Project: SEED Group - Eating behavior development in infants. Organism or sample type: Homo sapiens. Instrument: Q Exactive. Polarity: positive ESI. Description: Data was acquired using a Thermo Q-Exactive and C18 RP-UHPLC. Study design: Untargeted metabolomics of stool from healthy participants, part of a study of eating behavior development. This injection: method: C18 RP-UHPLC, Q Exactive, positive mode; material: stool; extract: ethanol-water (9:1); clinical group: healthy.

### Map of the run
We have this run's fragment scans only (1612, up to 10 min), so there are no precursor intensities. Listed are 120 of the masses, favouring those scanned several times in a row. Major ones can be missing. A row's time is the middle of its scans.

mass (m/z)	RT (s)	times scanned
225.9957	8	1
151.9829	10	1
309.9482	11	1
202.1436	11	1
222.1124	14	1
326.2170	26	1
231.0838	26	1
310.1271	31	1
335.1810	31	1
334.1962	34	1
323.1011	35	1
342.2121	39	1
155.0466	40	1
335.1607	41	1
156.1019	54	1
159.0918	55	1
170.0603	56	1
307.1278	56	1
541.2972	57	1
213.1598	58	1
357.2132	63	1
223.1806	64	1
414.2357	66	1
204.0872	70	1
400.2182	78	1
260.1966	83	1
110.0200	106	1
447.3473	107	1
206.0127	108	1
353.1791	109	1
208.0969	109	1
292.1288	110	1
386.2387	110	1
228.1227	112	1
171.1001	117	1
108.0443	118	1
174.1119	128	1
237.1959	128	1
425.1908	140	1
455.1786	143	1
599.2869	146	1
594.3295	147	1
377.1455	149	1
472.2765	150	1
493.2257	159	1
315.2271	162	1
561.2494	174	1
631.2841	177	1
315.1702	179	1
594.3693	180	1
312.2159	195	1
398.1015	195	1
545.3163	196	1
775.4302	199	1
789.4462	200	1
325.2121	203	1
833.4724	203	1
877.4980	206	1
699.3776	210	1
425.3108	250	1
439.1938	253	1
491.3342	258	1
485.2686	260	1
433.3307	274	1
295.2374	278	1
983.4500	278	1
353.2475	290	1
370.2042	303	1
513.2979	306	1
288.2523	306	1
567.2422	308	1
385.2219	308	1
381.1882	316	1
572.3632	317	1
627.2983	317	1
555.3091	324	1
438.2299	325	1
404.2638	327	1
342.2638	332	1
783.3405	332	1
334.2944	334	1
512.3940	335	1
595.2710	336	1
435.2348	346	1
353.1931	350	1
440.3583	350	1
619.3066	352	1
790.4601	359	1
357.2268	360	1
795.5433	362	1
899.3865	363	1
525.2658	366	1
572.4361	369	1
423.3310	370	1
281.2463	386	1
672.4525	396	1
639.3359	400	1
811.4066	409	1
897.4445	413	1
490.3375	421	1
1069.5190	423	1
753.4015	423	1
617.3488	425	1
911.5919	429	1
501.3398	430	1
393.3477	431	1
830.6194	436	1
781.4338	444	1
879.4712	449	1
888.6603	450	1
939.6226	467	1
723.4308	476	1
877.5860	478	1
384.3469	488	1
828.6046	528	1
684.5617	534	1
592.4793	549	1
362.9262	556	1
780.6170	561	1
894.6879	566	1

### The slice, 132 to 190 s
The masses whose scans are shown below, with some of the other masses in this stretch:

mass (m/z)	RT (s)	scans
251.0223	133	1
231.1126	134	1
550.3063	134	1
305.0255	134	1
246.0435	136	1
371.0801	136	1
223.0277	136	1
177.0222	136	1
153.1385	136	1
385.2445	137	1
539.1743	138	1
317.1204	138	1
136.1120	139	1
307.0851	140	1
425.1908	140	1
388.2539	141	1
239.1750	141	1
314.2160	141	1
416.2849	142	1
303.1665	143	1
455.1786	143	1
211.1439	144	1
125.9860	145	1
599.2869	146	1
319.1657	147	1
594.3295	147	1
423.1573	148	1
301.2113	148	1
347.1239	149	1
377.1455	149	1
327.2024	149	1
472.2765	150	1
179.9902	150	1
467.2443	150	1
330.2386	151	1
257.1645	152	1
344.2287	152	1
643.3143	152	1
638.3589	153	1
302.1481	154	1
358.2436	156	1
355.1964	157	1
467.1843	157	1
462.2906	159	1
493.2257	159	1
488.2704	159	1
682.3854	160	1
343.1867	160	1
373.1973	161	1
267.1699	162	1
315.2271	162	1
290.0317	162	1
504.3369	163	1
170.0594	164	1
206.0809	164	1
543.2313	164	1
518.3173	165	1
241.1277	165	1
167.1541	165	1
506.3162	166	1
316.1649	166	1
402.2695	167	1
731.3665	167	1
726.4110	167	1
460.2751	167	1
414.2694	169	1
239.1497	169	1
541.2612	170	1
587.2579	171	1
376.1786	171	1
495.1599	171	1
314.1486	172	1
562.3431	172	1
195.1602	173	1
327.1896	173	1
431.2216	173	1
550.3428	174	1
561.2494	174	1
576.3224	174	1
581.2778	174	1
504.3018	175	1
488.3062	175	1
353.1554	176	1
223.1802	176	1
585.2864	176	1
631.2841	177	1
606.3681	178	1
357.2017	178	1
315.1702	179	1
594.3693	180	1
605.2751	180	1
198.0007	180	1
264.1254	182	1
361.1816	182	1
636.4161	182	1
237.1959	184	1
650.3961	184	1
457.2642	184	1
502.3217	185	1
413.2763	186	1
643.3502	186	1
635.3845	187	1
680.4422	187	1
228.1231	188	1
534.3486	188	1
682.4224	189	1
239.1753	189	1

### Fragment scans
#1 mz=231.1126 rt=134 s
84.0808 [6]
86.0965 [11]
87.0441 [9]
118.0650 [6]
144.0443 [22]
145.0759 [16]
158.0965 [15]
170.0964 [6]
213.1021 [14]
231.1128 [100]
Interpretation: C13H15N2O2+; most likely C13H14N2O2 as [M+H]+. No structure assigned.
Assigned peaks: 231.1128 = C13H15N2O2+ (precursor) | 213.1021 = C13H13N2O+ (loss of H2O) | 170.0964 = C12H12N+ (loss of CH3NO2) | 158.0965 = C11H12N+ (loss of C2H3NO2) | 145.0759 = C9H9N2+ (loss of C4H6O2) | 144.0443 = C9H6NO+ (loss of C4H9NO) | 118.0650 = C8H8N+ | 87.0441 = C4H7O2+ | 84.0808 = C5H10N+

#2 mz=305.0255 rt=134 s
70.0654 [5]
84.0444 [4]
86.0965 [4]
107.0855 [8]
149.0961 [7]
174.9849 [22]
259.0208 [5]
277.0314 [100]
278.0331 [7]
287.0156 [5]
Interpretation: Neutral losses: CO to 277.0314. Formula candidates: C10H13N2O5S2+, score 0.71. If right, neutral C10H12N2O5S2, [M+H]+. If C10H13N2O5S2+: assigned product ions: 287.0156 C10H11N2O4S2+, 277.0314 C9H13N2O4S2+, 259.0208 C9H11N2O3S2+, 149.0961 C10H13O+, 107.0855 C8H11+, 84.0444 C4H6NO+, 70.0654 C4H8N+. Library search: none.

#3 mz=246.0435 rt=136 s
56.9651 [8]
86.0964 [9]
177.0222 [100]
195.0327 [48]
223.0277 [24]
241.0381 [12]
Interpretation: Reads as calcium adduct ion (CaC11H12NO3+).

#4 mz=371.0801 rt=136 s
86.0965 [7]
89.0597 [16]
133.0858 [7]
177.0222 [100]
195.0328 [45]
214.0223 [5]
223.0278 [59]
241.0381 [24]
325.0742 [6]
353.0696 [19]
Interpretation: Reads as metal adduct ion. This scan alone may not settle the call.

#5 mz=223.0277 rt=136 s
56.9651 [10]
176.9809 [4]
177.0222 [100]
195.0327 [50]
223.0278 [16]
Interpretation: Reads as calcium adduct ion (CaC9H11O4+).

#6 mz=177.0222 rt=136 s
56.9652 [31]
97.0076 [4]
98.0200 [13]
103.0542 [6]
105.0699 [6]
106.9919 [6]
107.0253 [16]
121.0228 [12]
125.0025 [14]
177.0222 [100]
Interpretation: Formula: undetermined. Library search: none.

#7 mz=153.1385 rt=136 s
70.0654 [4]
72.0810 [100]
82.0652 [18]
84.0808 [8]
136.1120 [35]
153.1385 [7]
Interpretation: The ion is C9H17N2+.
Assigned peaks: 153.1385 = C9H17N2+ (precursor) | 136.1120 = C9H14N+ (loss of NH3) | 84.0808 = C5H10N+ (loss of C4H7N) | 82.0652 = C5H8N+ (loss of C4H9N) | 72.0810 = C4H10N+ (loss of C5H7N) | 70.0654 = C4H8N+ (loss of C5H9N)

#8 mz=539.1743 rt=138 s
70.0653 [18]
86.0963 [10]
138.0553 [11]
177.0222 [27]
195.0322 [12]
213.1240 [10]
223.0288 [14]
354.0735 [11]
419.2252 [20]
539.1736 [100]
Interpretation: Small ions: 138.0553 C7H8NO2+, 86.0963 C5H12N+, 70.0653 C4H8N+. Possible markers: 86.0963 (leucine or isoleucine immonium), 70.0653 (proline immonium). Formula: undetermined. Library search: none.

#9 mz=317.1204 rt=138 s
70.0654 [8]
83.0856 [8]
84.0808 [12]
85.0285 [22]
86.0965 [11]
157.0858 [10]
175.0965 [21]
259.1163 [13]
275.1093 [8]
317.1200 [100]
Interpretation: Neutral losses: C2H2O to 275.1093. Small ions: 157.0858 C8H13O3+, 86.0965 C5H12N+, 85.0285 C4H5O2+, 84.0808 C5H10N+, 83.0856 C6H11+, 70.0654 C4H8N+. Possible markers: 86.0965 (leucine or isoleucine immonium), 84.0808 (lysine or pipecolate immonium), 70.0654 (proline immonium). Formula: undetermined. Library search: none.

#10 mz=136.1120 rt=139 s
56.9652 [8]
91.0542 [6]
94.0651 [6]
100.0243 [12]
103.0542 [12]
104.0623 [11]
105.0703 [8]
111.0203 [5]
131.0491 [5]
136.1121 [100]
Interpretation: The ion is C9H14N+.

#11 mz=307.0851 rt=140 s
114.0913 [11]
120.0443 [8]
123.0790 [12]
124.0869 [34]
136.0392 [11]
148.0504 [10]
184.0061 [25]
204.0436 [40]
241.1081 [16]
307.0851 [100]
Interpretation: Likely Cc1cc(C)nc(NS(=O)(=O)c2ccc(NC=O)cc2)n1 (C13H14N4O3S, [M+H]+). Likely class: Benzene and substituted derivatives.
Chance of each structure for C13H14N4O3S [M+H]+: 0.72 Cc1cc(C)nc(NS(=O)(=O)c2ccc(NC=O)cc2)n1 | 0.28 something else
Assigned peaks: 307.0851 = C13H15N4O3S+ (precursor) | 241.1081 = C13H13N4O+ (loss of H2O2S) | 204.0436 = C6H10N3O3S+ | 184.0061 = C7H6NO3S+ | 148.0504 = C7H6N3O+ | 136.0392 = C7H6NO2+ | 124.0869 = C6H10N3+ | 123.0790 = C6H9N3+• | 120.0443 = C7H6NO+

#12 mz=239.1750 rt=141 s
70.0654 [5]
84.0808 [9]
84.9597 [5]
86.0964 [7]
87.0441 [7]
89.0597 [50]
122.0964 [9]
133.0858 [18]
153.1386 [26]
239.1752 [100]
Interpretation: The ion is C13H23N2O2+. This scan alone may not settle the call.
Assigned peaks: 239.1752 = C13H23N2O2+ (precursor) | 153.1386 = C9H17N2+ (loss of C4H6O2) | 122.0964 = C8H12N+ | 87.0441 = C4H7O2+ | 86.0964 = C5H12N+ | 84.0808 = C5H10N+ | 70.0654 = C4H8N+

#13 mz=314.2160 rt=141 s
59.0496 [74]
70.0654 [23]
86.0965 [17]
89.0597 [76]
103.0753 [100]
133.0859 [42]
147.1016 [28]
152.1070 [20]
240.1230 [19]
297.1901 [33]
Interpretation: The ion is C13H32NO7+. Likely class: Organooxygen compounds.
Assigned peaks: 297.1901 = C13H29O7+ (loss of NH3) | 152.1070 = C9H14NO+ | 147.1016 = C7H15O3+ | 103.0753 = C5H11O2+ | 89.0597 = C4H9O2+ | 59.0496 = C3H7O+

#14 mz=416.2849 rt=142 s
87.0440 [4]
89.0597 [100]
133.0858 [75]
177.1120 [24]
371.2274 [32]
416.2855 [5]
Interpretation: C18H42NO9+; most likely C18H38O9 as [M+NH4]+. No structure assigned. Likely class: Organooxygen compounds.
Chance of each structure for C18H38O9 [M+NH4]+: 0.41 3,6,9,12,15,18,21,24-octaoxahexacosan-1-ol, CCOCCOCCOCCOCCOCCOCCOCCOCCO | 0.59 something else
Assigned peaks: 416.2855 = C18H42NO9+ (precursor) | 371.2274 = C16H35O9+ (loss of C2H7N) | 177.1120 = C8H17O4+ | 89.0597 = C4H9O2+ | 87.0440 = C4H7O2+

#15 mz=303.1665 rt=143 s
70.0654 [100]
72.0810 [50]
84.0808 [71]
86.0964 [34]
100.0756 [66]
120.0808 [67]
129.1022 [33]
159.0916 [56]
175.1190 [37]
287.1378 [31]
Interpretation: Small ions: 129.1022 C6H13N2O+, 120.0808 C8H10N+, 100.0756 C5H10NO+, 86.0964 C5H12N+, 84.0808 C5H10N+, 72.0810 C4H10N+, 70.0654 C4H8N+. Possible markers: 120.0808 (phenylalanine immonium), 86.0964 (leucine or isoleucine immonium), 84.0808 (lysine or pipecolate immonium). Formula candidates: C12H23N4O5+, score 0.14. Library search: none.

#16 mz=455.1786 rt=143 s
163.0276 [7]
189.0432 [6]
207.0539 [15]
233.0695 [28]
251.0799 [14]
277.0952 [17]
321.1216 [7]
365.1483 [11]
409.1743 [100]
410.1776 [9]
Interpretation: Reads as metal adduct ion.

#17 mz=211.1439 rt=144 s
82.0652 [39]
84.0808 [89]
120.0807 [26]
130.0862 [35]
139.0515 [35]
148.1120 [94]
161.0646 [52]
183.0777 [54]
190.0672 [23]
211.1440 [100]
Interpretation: C11H19N2O2+; most likely C11H18N2O2 as [M+H]+. No structure assigned. This scan alone may not settle the call.
Assigned peaks: 211.1440 = C11H19N2O2+ (precursor) | 148.1120 = C10H14N+ (loss of CH5NO2) | 130.0862 = C6H12NO2+ (loss of C5H7N) | 120.0807 = C8H10N+ (loss of C3H9NO2) | 84.0808 = C5H10N+ | 82.0652 = C5H8N+

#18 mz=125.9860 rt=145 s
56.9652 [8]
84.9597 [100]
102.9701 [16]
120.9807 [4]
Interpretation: Reads as calcium adduct ion (CaC3H4NO2+).

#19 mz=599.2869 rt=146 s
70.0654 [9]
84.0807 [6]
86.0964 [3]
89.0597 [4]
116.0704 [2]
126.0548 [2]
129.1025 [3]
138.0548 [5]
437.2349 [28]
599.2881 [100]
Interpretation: Neutral losses: C6H10O5 to 437.2349. Small ions: 138.0548 C7H8NO2+, 129.1025 C6H13N2O+, 126.0548 C6H8NO2+, 116.0704 C5H10NO2+, 89.0597 C4H9O2+, 86.0964 C5H12N+, 84.0807 C5H10N+, 70.0654 C4H8N+. Possible markers: 89.0597 (polyethylene glycol unit), 84.0807 (lysine or pipecolate immonium), 70.0654 (proline immonium). Formula: undetermined. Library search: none.

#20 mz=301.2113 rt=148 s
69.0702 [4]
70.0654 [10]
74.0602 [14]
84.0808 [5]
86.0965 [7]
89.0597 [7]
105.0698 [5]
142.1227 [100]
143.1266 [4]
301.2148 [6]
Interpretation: C15H29N2O4+; most likely C15H28N2O4 as [M+H]+. No structure assigned.
Assigned peaks: 301.2148 = C15H29N2O4+ (precursor) | 142.1227 = C8H16NO+ | 105.0698 = C8H9+ | 86.0965 = C5H12N+ | 84.0808 = C5H10N+ | 74.0602 = C3H8NO+ | 70.0654 = C4H8N+ | 69.0702 = C5H9+

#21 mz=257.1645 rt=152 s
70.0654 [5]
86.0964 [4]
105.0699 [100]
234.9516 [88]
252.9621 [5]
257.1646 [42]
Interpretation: Ion formula probably C16H21N2O+.
Assigned peaks: 257.1646 = C16H21N2O+ (precursor) | 105.0699 = C8H9+ | 86.0964 = C5H12N+ | 70.0654 = C4H8N+

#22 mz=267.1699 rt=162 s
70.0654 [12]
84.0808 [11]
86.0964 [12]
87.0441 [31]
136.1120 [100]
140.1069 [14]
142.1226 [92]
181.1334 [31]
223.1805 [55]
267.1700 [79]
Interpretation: Ion formula probably C14H23N2O3+.
Assigned peaks: 267.1700 = C14H23N2O3+ (precursor) | 223.1805 = C13H23N2O+ (loss of CO2) | 181.1334 = C10H17N2O+ (loss of C4H6O2) | 142.1226 = C8H16NO+ | 140.1069 = C8H14NO+ | 136.1120 = C9H14N+ | 87.0441 = C4H7O2+ | 86.0964 = C5H12N+ | 84.0808 = C5H10N+ | 70.0654 = C4H8N+

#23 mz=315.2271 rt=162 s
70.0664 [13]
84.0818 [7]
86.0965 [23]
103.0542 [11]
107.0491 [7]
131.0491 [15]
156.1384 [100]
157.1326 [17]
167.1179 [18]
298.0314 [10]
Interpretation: C16H31N2O4+; most likely C16H30N2O4 as [M+H]+. No structure assigned. Likely class: Carboxylic acids and derivatives. This scan alone may not settle the call.
Assigned peaks: 167.1179 = C9H15N2O+ | 157.1326 = C8H17N2O+ | 156.1384 = C9H18NO+ | 131.0491 = C9H7O+ | 107.0491 = C7H7O+ | 103.0542 = C8H7+ | 86.0965 = C5H12N+

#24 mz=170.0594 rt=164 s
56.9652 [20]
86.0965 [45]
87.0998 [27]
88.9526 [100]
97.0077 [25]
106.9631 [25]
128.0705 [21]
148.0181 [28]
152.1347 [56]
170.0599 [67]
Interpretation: Ion formula probably C11H8NO+. The call may need more than this one scan. Some main peaks are unassigned, so the spectrum may be mixed.

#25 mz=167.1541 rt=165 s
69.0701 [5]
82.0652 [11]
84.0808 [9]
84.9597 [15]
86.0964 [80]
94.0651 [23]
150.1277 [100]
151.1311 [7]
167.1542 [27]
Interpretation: The ion is C10H19N2+.
Assigned peaks: 167.1542 = C10H19N2+ (precursor) | 150.1277 = C10H16N+ (loss of NH3) | 94.0651 = C6H8N+ (loss of C4H11N) | 86.0964 = C5H12N+ (loss of C5H7N) | 84.0808 = C5H10N+ (loss of C5H9N) | 82.0652 = C5H8N+ (loss of C5H11N) | 69.0701 = C5H9+ (loss of C5H10N2)

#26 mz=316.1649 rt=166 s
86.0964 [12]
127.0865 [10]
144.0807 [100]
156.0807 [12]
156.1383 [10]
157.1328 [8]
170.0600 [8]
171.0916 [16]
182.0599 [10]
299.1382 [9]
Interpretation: C17H22N3O3+; most likely C17H21N3O3 as [M+H]+. No structure assigned. Likely class: Carboxylic acids and derivatives.
Chance of each structure for C17H21N3O3 [M+H]+: 0.20 CC(C)C(NC(=O)C1Cc2c([nH]c3ccccc23)CN1)C(=O)O (in silico) | 0.04 CC(C)C(NC(=O)N1CCc2c([nH]c3ccccc23)C1)C(=O)O | 0.76 something else
Assigned peaks: 299.1382 = C17H19N2O3+ (loss of NH3) | 182.0599 = C12H8NO+ | 171.0916 = C11H11N2+ | 170.0600 = C11H8NO+ | 157.1328 = C8H17N2O+ | 156.1383 = C9H18NO+ | 156.0807 = C11H10N+ | 144.0807 = C10H10N+ | 127.0865 = C6H11N2O+ | 86.0964 = C5H12N+

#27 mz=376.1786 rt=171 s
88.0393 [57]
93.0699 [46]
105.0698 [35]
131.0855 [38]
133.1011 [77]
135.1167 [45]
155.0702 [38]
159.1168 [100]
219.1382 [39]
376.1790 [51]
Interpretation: Ion formula probably C17H30NO6S+.
Assigned peaks: 376.1790 = C17H30NO6S+ (precursor) | 219.1382 = C14H19O2+ | 159.1168 = C12H15+ | 155.0702 = C8H11O3+ | 135.1167 = C10H15+ | 131.0855 = C10H11+ | 105.0698 = C8H9+ | 93.0699 = C7H9+ | 88.0393 = C3H6NO2+

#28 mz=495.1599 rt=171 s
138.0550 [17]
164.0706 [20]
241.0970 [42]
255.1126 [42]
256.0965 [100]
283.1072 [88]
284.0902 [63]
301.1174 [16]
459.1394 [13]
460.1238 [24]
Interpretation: Ion formula probably C22H27N2O11+.
Assigned peaks: 460.1238 = C22H22NO10+ (loss of H2O + NH3) | 459.1394 = C22H23N2O9+ (loss of 2 H2O) | 301.1174 = C16H17N2O4+ | 284.0902 = C13H16O7+• | 283.1072 = C16H15N2O3+ | 256.0965 = C15H14NO3+ | 255.1126 = C15H15N2O2+ | 241.0970 = C14H13N2O2+ | 164.0706 = C9H10NO2+ | 138.0550 = C7H8NO2+

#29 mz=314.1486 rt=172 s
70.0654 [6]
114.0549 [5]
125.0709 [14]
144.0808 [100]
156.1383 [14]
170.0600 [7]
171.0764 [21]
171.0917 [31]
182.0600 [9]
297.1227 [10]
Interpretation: C17H20N3O3+; most likely C17H19N3O3 as [M+H]+. No structure assigned.
Chance of each structure for C17H19N3O3 [M+H]+: 0.19 O=C(O)C1CCCN1C(=O)C1Cc2c([nH]c3ccccc23)CN1 (in silico) | 0.81 something else
Assigned peaks: 297.1227 = C17H17N2O3+ (loss of NH3) | 182.0600 = C12H8NO+ | 171.0917 = C11H11N2+ | 171.0764 = C7H11N2O3+ | 170.0600 = C11H8NO+ | 144.0808 = C10H10N+ | 125.0709 = C6H9N2O+ | 114.0549 = C5H8NO2+ | 70.0654 = C4H8N+

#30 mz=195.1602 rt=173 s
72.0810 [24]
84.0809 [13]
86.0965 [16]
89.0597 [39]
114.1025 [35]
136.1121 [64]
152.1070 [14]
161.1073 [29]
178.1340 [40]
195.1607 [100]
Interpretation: C10H19N4+; most likely C10H18N4 as [M+H]+. No structure assigned.
Assigned peaks: 195.1607 = C10H19N4+ (precursor) | 178.1340 = C10H16N3+ (loss of NH3) | 136.1121 = C9H14N+ (loss of CH5N3) | 114.1025 = C5H12N3+ (loss of C5H7N) | 86.0965 = C5H12N+ | 84.0809 = C5H10N+ | 72.0810 = C4H10N+

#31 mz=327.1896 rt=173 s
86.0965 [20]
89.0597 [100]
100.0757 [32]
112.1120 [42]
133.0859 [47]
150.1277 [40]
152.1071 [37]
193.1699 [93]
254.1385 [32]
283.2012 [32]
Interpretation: Neutral losses: CO2 to 283.2012. Small ions: 152.1071 C9H14NO+, 150.1277 C10H16N+, 112.1120 C7H14N+, 100.0757 C5H10NO+, 89.0597 C4H9O2+, 86.0965 C5H12N+. Possible markers: 89.0597 (polyethylene glycol unit), 86.0965 (leucine or isoleucine immonium). Formula candidates: C16H27N2O5+, score 0.17. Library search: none.

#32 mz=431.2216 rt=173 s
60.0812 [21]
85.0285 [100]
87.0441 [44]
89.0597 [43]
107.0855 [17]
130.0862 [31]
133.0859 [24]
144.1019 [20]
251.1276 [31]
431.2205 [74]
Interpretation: Small ions: 144.1019 C7H14NO2+, 130.0862 C6H12NO2+, 107.0855 C8H11+, 89.0597 C4H9O2+, 87.0441 C4H7O2+, 85.0285 C4H5O2+, 60.0812 C3H10N+. Possible markers: 89.0597 (polyethylene glycol unit), 85.0285 (the acylcarnitine marker). Formula candidates: C20H35N2O6S+, score 0.12. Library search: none.

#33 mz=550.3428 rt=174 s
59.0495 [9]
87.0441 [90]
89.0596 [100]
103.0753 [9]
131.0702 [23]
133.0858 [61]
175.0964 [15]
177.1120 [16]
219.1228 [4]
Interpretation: C23H52NO13+; most likely C23H48O13 as [M+NH4]+. No structure assigned.
Assigned peaks: 219.1228 = C10H19O5+ | 177.1120 = C8H17O4+ | 175.0964 = C8H15O4+ | 131.0702 = C6H11O3+ | 103.0753 = C5H11O2+ | 89.0596 = C4H9O2+ | 87.0441 = C4H7O2+ | 59.0495 = C3H7O+

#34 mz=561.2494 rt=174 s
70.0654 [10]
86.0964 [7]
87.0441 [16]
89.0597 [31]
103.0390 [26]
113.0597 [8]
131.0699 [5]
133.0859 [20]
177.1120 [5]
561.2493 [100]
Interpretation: Formula candidates: C21H41N2O15+, score 0.79. If C21H41N2O15+: fragments: 177.1120 C8H17O4+, 131.0699 C6H11O3+, 113.0597 C6H9O2+, 103.0390 C4H7O3+, 89.0597 C4H9O2+, 87.0441 C4H7O2+, 86.0964 C5H12N+, 70.0654 C4H8N+. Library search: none.

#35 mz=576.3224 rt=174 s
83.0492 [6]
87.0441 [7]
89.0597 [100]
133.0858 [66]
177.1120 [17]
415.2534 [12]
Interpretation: C24H50NO14+; most likely C24H46O14 as [M+NH4]+. No structure assigned. This scan alone may not settle the call.
Chance of each structure for C24H46O14 [M+NH4]+: 0.20 COC(=O)CCOCCOCCOCCOCCOCCOCCOCCOCCOCCOCC(=O)O | 0.10 O=CCOCCOCCOCCOCCOCCOCCOCCOCCOCCOCCOCC(=O)O | 0.10 CC(=O)OCCOCCOCCOCCOCCOCCOCCOCCOCCOCCOCC(=O)O | 0.03 COC(=O)COCCOCCOCCOCCOCCOCCOCCOCCOCCOCC(=O)OC | 0.57 something else
Assigned peaks: 415.2534 = C18H39O10+ | 177.1120 = C8H17O4+ | 89.0597 = C4H9O2+ | 87.0441 = C4H7O2+ | 83.0492 = C5H7O+

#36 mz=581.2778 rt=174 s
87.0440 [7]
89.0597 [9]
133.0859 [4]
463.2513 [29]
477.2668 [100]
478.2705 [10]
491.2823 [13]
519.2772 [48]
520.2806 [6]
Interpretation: Comes out with scan 35, and the two masses fit one molecule, C24H46O14, as [M+NH4]+ there and [M+Na]+ here. That would make the ion C24H46NaO14+.
Assigned peaks: 519.2772 = C23H44NaO11+ (loss of CH2O3) | 491.2823 = C22H44NaO10+ (loss of C2H2O4) | 477.2668 = C21H42NaO10+ | 463.2513 = C20H40NaO10+ | 89.0597 = C4H9O2+ | 87.0440 = C4H7O2+

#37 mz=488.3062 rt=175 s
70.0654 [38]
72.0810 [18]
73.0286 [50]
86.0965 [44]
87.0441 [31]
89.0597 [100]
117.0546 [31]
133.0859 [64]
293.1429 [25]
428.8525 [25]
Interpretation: Ion formula probably C21H46NO11+.
Assigned peaks: 117.0546 = C5H9O3+ | 89.0597 = C4H9O2+ | 87.0441 = C4H7O2+ | 73.0286 = C3H5O2+

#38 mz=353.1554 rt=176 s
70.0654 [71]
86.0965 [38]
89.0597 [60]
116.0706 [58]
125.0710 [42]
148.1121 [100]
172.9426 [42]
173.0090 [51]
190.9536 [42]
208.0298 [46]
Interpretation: Small ions: 148.1121 C10H14N+, 125.0710 C6H9N2O+, 116.0706 C5H10NO2+, 89.0597 C4H9O2+, 86.0965 C5H12N+, 70.0654 C4H8N+. Possible markers: 89.0597 (polyethylene glycol unit), 86.0965 (leucine or isoleucine immonium), 70.0654 (proline immonium). Formula: undetermined. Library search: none.

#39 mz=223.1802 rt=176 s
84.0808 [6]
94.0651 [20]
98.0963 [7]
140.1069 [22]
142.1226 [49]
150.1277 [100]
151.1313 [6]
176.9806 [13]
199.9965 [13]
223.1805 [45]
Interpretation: C13H23N2O+; most likely C13H22N2O as [M+H]+. No structure assigned.
Assigned peaks: 223.1805 = C13H23N2O+ (precursor) | 150.1277 = C10H16N+ (loss of C3H7NO) | 142.1226 = C8H16NO+ (loss of C5H7N) | 140.1069 = C8H14NO+ (loss of C5H9N) | 98.0963 = C6H12N+ | 94.0651 = C6H8N+ | 84.0808 = C5H10N+

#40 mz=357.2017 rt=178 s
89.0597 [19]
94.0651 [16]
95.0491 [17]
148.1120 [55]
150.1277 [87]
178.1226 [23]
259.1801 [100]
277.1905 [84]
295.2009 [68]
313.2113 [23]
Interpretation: Ion formula probably C17H29N2O6+.
Assigned peaks: 313.2113 = C16H29N2O4+ (loss of CO2) | 295.2009 = C16H27N2O3+ (loss of CH2O3) | 277.1905 = C16H25N2O2+ (loss of CH4O4) | 259.1801 = C16H23N2O+ | 178.1226 = C11H16NO+ | 150.1277 = C10H16N+ | 148.1120 = C10H14N+ | 95.0491 = C6H7O+ | 94.0651 = C6H8N+ | 89.0597 = C4H9O2+

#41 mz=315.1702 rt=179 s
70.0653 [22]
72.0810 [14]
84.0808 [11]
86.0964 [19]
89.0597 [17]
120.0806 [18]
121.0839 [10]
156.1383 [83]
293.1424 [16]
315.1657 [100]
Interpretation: Formula candidates: C18H23N2O3+, score 0.61. If right, neutral C18H22N2O3, [M+H]+. If C18H23N2O3+: assigned ions: 156.1383 C9H18NO+, 120.0806 C8H10N+, 86.0964 C5H12N+, 84.0808 C5H10N+, 72.0810 C4H10N+, 70.0653 C4H8N+. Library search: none.

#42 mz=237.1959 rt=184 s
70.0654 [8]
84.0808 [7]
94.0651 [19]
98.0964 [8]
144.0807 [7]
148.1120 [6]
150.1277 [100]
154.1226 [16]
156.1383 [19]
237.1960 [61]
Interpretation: Ion formula probably C14H25N2O+.
Assigned peaks: 237.1960 = C14H25N2O+ (precursor) | 156.1383 = C9H18NO+ (loss of C5H7N) | 154.1226 = C9H16NO+ (loss of C5H9N) | 150.1277 = C10H16N+ (loss of C4H9NO) | 148.1120 = C10H14N+ (loss of C4H11NO) | 98.0964 = C6H12N+ | 94.0651 = C6H8N+ | 84.0808 = C5H10N+ | 70.0654 = C4H8N+

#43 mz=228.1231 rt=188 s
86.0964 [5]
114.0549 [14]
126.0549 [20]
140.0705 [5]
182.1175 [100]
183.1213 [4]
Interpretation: C11H18NO4+; most likely C11H17NO4 as [M+H]+. No structure assigned. Likely class: Carboxylic acids and derivatives.
Chance of each structure for C11H17NO4 [M+H]+: 0.14 2-(2,6-dioxopiperidin-1-yl)-4-methylpentanoic acid, CC(C)CC(C(=O)O)N1C(=O)CCCC1=O | 0.14 2-(2,6-dioxopiperidin-1-yl)-3-methylpentanoic acid, CCC(C)C(C(=O)O)N1C(=O)CCCC1=O | 0.08 2-(2,6-dioxopiperidin-1-yl)hexanoic acid, CCCCC(C(=O)O)N1C(=O)CCCC1=O | 0.64 something else
Assigned peaks: 182.1175 = C10H16NO2+ (loss of CH2O2) | 140.0705 = C7H10NO2+ (loss of C4H8O2) | 126.0549 = C6H8NO2+ | 114.0549 = C5H8NO2+ | 86.0964 = C5H12N+

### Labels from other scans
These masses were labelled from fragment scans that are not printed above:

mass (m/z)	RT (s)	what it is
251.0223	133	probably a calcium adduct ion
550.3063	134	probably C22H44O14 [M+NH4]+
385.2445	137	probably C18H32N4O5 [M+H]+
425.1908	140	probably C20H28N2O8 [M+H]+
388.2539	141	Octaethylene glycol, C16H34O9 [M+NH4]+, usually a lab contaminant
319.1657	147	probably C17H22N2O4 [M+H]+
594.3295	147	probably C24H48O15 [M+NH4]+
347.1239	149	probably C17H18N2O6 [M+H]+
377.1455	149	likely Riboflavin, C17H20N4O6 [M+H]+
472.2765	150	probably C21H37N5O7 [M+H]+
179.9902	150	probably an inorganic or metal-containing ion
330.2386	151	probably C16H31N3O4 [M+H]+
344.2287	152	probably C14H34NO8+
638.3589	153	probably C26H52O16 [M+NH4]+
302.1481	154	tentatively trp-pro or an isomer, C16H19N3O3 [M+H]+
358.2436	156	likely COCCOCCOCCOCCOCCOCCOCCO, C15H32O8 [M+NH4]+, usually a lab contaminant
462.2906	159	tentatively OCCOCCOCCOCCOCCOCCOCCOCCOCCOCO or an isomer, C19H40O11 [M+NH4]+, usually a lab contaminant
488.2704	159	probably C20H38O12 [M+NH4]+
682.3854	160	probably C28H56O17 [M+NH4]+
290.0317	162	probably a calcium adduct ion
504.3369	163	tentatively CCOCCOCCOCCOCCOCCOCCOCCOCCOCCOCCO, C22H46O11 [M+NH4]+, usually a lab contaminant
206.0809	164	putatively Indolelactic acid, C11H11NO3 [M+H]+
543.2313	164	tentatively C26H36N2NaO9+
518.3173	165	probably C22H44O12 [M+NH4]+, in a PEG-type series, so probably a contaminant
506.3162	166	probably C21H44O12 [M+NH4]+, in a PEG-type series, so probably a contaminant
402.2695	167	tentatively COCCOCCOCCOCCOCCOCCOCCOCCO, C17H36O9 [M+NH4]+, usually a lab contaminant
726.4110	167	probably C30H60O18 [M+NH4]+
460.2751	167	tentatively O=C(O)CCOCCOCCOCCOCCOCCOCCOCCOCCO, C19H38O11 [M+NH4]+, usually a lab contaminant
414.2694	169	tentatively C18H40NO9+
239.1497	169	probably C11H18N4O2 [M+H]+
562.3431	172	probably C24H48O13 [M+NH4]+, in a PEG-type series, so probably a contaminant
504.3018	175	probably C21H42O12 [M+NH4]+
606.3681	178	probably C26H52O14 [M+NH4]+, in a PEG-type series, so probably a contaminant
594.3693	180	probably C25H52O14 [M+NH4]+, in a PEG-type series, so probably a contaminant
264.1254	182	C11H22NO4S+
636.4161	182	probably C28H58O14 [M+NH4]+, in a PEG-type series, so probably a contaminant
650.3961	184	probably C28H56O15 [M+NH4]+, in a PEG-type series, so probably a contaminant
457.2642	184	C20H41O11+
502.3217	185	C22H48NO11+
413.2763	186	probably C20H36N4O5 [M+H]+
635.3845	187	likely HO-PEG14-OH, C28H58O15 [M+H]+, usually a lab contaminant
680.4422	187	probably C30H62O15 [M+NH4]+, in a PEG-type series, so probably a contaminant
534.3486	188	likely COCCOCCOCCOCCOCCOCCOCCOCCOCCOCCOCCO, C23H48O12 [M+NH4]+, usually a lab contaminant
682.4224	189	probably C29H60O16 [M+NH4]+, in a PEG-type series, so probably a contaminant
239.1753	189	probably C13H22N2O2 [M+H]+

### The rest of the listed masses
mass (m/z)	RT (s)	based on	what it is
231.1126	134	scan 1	probably C13H14N2O2 [M+H]+
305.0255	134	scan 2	unknown
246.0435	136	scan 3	probably a calcium adduct ion
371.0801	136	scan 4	probably a metal adduct ion
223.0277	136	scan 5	probably a calcium adduct ion
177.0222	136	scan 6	unknown
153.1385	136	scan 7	C9H17N2+
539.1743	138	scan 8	unknown
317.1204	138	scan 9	unknown
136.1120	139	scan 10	probably C9H14N+
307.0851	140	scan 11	likely Cc1cc(C)nc(NS(=O)(=O)c2ccc(NC=O)cc2)n1, C13H14N4O3S [M+H]+
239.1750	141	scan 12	probably C13H23N2O2+
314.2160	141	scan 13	C13H32NO7+
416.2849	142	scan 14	probably C18H38O9 [M+NH4]+
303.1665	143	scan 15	unknown
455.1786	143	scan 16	probably a metal adduct ion
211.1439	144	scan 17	probably C11H18N2O2 [M+H]+
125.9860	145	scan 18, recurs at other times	probably a calcium adduct ion (perhaps background, or a peak's tail)
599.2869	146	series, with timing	probably [M+Na]+ of the molecule that gives 594.3295 (C24H48O15)
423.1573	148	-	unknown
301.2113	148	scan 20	probably C15H28N2O4 [M+H]+
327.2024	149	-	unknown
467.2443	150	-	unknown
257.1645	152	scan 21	tentatively C16H21N2O+
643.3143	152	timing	probably [M+Na]+ of the molecule that gives 638.3589 (C26H52O16)
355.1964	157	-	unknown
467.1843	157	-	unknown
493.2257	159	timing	probably [M+Na]+ of the molecule that gives 488.2704 (C20H38O12)
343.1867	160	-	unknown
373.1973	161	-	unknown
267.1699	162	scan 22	tentatively C14H23N2O3+
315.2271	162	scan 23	probably C16H30N2O4 [M+H]+
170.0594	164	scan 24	tentatively C11H8NO+ (the spectrum may be mixed)
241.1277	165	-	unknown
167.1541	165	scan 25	C10H19N2+
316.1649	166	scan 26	probably C17H21N3O3 [M+H]+
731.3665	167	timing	probably [M+Na]+ of the molecule that gives 726.4110 (C30H60O18)
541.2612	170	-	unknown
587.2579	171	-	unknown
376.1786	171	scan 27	tentatively C17H30NO6S+
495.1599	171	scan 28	tentatively C22H27N2O11+
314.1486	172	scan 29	probably C17H19N3O3 [M+H]+
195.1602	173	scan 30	probably C10H18N4 [M+H]+
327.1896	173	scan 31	unknown
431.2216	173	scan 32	unknown
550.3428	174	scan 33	probably C23H48O13 [M+NH4]+, in a PEG-type series, so probably a contaminant
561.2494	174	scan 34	unknown
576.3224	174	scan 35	probably C24H46O14 [M+NH4]+
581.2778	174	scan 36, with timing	probably [M+Na]+ of the molecule that gives 576.3224 (C24H46O14)
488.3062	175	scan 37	tentatively C21H46NO11+
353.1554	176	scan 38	unknown
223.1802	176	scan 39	probably C13H22N2O [M+H]+
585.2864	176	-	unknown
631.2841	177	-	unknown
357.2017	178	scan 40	tentatively C17H29N2O6+
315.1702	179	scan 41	unknown
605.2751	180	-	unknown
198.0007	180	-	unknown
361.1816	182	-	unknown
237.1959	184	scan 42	tentatively C14H25N2O+
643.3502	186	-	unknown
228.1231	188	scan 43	probably C11H17NO4 [M+H]+

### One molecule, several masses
- At 147 s, 2 masses probably come from one molecule, C24H48O15: 594.3295 [M+NH4]+ and 599.2869 [M+Na]+.
- At 153 s, 2 masses probably come from one molecule, C26H52O16: 638.3589 [M+NH4]+ and 643.3143 [M+Na]+.
- At 159 s, 2 masses probably come from one molecule, C20H38O12: 488.2704 [M+NH4]+ and 493.2257 [M+Na]+.
- At 167 s, 2 masses probably come from one molecule, C30H60O18: 726.4110 [M+NH4]+ and 731.3665 [M+Na]+.
- At 174 s, 2 masses probably come from one molecule, C24H46O14: 576.3224 [M+NH4]+ and 581.2778 [M+Na]+.